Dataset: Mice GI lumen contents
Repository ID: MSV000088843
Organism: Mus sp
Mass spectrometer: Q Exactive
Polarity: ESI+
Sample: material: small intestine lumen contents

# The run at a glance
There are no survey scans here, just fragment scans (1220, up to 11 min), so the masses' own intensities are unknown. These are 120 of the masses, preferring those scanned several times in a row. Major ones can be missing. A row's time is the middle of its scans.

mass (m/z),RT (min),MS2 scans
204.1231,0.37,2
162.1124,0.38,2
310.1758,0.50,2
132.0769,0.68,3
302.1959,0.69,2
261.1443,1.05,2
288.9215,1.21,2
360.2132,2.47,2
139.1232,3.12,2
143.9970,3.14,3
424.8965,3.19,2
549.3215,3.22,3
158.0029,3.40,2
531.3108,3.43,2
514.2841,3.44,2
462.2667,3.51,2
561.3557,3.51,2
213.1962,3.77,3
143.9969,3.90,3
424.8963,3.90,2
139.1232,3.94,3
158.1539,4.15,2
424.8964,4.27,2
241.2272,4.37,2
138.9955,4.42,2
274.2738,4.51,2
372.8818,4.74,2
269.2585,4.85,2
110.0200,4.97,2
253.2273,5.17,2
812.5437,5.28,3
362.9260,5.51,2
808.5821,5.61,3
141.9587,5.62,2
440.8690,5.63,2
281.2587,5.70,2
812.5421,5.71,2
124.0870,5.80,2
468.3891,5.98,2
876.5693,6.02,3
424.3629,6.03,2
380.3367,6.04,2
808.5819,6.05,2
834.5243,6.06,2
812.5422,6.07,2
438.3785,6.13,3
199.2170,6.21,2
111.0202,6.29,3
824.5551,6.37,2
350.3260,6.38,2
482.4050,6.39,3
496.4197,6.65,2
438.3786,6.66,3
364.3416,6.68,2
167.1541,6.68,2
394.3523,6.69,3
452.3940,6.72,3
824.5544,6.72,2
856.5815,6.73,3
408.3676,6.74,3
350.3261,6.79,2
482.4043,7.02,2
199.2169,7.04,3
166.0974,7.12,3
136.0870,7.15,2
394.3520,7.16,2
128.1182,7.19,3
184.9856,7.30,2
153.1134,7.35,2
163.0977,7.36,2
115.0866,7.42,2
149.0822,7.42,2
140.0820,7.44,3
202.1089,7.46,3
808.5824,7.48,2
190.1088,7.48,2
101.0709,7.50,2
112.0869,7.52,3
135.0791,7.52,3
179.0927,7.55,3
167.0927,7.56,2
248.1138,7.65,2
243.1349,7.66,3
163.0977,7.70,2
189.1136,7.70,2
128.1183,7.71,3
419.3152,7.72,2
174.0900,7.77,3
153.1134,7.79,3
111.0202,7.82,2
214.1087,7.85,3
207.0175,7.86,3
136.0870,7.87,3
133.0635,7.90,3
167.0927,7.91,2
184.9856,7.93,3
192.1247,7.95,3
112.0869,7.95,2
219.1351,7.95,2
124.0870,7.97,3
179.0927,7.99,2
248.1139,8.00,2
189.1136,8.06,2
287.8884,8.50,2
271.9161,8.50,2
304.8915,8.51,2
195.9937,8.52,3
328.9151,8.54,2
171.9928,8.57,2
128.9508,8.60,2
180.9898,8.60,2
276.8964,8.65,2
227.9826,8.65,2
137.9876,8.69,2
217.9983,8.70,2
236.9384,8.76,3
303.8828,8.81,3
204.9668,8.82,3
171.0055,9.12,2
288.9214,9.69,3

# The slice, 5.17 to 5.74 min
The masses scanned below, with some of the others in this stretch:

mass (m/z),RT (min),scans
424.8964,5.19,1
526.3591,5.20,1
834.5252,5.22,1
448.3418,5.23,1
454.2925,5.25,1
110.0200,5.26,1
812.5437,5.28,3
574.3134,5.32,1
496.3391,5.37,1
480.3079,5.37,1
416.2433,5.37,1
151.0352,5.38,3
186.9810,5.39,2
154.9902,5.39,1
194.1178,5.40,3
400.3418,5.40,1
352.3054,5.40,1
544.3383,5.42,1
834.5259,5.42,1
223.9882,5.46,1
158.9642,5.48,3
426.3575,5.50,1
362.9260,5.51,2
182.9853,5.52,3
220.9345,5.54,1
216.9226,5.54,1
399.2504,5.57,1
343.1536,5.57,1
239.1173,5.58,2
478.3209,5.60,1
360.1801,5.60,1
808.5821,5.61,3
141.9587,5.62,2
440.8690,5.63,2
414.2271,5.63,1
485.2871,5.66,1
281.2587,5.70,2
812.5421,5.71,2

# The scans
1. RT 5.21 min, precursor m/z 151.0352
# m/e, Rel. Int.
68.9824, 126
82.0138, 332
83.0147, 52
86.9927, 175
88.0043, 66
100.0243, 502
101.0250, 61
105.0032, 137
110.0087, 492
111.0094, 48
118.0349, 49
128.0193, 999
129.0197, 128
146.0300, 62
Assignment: Probably not a sample metabolite as such: magnesium adduct ion, MgC5H7N2O2+. Confidence 0.79.

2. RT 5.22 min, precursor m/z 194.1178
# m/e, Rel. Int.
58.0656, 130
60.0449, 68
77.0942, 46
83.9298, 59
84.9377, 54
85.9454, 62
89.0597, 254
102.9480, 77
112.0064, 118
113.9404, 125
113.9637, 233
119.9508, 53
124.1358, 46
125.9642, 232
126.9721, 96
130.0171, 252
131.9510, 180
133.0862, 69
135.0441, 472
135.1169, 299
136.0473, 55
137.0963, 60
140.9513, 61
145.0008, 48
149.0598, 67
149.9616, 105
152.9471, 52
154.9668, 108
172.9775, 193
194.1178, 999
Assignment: Ion formula C11H16NO2+; adduct and structure open. A better scan would help confirm this.

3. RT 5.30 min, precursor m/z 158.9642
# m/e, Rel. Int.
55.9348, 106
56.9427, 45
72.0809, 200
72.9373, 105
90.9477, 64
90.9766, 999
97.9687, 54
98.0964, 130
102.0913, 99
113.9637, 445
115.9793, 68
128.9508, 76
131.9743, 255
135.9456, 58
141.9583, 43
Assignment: Reads as salt cluster ion. Confidence 0.80.

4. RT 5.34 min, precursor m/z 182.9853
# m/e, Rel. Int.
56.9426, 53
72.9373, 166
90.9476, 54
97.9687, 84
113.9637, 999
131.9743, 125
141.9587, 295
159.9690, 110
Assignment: Reads as inorganic or metal-containing ion. Confidence 0.80.

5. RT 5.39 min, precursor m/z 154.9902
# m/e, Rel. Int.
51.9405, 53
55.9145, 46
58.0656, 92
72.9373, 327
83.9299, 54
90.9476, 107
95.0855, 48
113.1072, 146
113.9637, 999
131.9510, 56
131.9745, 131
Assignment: Reads as inorganic or metal-containing ion. Confidence 0.80.

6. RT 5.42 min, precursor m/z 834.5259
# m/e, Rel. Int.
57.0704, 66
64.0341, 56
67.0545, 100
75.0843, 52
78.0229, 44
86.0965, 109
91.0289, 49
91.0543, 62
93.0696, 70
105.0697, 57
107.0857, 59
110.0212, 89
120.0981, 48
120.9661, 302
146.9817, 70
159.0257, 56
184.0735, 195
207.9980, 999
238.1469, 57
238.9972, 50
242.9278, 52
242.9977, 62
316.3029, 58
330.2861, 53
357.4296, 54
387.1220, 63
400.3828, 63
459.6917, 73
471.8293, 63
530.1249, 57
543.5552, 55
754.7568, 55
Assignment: C44H78NNaO10P+; most likely C44H78NO10P as [M+Na]+. No structure assigned. Confidence 0.76.
Peak assignments:
- m/z 57.0704 C4H9+
- m/z 67.0545 C5H7+
- m/z 86.0965 C5H12N+
- m/z 91.0543 C7H7+
- m/z 93.0696 C7H9+
- m/z 105.0697 C8H9+
- m/z 107.0857 C8H11+
- m/z 110.0212 C3H5NNaO2+
- m/z 146.9817 C2H5NaO4P+
- m/z 159.0257 C4H8NaO5+
- m/z 207.9980 C3H8NNaO6P+

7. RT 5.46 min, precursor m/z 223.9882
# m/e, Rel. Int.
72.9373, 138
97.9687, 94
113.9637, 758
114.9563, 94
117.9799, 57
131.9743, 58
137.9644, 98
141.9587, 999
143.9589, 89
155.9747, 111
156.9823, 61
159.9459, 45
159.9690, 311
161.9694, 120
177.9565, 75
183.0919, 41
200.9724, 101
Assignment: Reads as inorganic or metal-containing ion. Confidence 0.80.

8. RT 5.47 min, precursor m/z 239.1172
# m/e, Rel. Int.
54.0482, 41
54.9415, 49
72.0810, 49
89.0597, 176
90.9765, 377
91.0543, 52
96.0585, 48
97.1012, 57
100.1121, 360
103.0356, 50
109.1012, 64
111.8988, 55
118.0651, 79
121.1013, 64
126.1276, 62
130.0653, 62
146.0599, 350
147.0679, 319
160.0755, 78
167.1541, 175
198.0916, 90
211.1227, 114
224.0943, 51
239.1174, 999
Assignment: Tentative composition C15H15N2O+. This spectrum alone may not be enough to confirm it.

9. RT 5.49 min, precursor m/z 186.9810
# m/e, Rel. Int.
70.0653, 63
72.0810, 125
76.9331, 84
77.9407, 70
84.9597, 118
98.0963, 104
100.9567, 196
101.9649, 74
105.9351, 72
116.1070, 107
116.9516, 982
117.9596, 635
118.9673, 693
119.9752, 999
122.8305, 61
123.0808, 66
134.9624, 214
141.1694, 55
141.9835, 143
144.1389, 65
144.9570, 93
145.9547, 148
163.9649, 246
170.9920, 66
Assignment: Reads as inorganic or metal-containing ion. Confidence 0.80.

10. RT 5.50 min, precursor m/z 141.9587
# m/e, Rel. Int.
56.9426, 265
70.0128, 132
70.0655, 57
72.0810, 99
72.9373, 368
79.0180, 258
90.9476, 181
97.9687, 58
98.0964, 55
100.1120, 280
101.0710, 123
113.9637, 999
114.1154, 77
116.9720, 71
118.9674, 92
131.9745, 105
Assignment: Reads as inorganic or metal-containing ion. Confidence 0.80.

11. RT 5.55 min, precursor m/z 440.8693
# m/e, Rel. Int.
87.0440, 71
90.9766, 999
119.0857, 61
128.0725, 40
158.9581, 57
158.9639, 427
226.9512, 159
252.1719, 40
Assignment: Reads as inorganic or metal-containing ion. Confidence 0.80.

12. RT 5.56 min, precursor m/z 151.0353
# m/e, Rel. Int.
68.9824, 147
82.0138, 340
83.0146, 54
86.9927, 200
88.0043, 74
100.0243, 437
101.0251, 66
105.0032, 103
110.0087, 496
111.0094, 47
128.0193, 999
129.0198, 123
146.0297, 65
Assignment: Probably not a sample metabolite as such: magnesium adduct ion, MgC5H7N2O2+. Confidence 0.79.

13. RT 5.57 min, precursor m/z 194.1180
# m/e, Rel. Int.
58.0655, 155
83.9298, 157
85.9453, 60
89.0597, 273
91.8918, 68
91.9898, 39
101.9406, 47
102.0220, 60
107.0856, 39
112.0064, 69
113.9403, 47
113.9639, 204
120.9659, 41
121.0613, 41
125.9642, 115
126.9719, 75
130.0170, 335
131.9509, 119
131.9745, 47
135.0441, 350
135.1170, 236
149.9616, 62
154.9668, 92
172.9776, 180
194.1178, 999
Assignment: Tentative composition C11H16NO2+. A better scan would help confirm this.

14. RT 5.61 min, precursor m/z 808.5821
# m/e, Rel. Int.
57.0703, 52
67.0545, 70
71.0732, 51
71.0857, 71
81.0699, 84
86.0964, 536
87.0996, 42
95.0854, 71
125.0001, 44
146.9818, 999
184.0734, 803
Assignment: Tentative composition C44H84NNaO8P+. Confidence 0.52.
Peak assignments:
- m/z 57.0703 C4H9+
- m/z 67.0545 C5H7+
- m/z 71.0857 C5H11+
- m/z 81.0699 C6H9+
- m/z 86.0964 C5H12N+
- m/z 95.0854 C7H11+
- m/z 146.9818 C2H5NaO4P+

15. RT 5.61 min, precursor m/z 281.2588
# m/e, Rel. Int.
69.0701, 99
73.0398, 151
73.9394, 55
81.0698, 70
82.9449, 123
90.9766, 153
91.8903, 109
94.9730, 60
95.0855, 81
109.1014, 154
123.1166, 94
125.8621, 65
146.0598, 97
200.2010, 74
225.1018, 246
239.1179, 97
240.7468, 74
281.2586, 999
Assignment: Tentative composition C17H33N2O+. A better scan would help confirm this.

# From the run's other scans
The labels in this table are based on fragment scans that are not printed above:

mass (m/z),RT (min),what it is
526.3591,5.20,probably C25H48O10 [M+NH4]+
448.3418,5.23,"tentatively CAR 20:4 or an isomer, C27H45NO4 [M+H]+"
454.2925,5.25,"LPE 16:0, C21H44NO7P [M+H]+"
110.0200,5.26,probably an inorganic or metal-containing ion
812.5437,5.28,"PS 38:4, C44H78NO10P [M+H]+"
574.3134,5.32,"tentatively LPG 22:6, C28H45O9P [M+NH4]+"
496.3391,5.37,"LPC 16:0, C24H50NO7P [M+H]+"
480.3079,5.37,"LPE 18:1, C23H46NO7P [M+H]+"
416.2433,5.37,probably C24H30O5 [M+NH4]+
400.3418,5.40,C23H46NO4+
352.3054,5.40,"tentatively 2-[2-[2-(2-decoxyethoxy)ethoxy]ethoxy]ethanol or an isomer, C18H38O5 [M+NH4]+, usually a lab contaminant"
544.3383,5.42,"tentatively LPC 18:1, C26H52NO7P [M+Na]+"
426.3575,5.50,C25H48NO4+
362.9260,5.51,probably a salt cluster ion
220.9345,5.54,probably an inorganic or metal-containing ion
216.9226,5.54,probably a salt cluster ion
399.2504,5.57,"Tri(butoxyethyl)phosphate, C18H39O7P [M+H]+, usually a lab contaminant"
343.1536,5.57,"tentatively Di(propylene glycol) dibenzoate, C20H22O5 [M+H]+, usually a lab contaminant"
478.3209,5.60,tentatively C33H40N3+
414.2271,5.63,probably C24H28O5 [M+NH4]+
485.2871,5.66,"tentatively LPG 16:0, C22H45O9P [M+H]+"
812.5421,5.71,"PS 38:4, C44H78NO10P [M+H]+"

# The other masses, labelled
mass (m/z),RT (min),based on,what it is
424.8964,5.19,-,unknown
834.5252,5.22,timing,probably [M+Na]+ of the molecule that gives 812.5437 (PS 38:4)
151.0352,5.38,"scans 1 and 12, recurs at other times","probably a magnesium adduct ion (perhaps background, or a peak's tail)"
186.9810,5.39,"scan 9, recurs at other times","probably an inorganic or metal-containing ion (perhaps background, or a peak's tail)"
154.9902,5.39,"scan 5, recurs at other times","probably an inorganic or metal-containing ion (perhaps background, or a peak's tail)"
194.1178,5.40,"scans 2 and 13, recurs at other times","probably C11H16NO2+ (perhaps background, or a peak's tail)"
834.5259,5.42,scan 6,probably C44H78NO10P [M+Na]+
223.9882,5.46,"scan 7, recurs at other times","probably an inorganic or metal-containing ion (perhaps background, or a peak's tail)"
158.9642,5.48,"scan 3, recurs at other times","probably a salt cluster ion (perhaps background, or a peak's tail)"
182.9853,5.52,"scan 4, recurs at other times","probably an inorganic or metal-containing ion (perhaps background, or a peak's tail)"
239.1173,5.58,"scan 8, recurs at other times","tentatively C15H15N2O+ (perhaps background, or a peak's tail)"
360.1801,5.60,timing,"probably [M+NH4]+ of the molecule that gives 343.1536 (tentatively Di(propylene glycol) dibenzoate), usually a lab contaminant"
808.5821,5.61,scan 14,tentatively C44H84NNaO8P+
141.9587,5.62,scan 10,probably an inorganic or metal-containing ion
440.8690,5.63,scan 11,probably an inorganic or metal-containing ion
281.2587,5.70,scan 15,tentatively C17H33N2O+

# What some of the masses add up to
- At 5.28 min, 2 masses probably come from one molecule, PS 38:4 (C44H78NO10P): 812.5437 [M+H]+ and 834.5252 [M+Na]+.
- At 5.57 min, 2 masses probably come from one molecule, tentatively Di(propylene glycol) dibenzoate (C20H22O5), usually a lab contaminant: 343.1536 [M+H]+ and 360.1801 [M+NH4]+.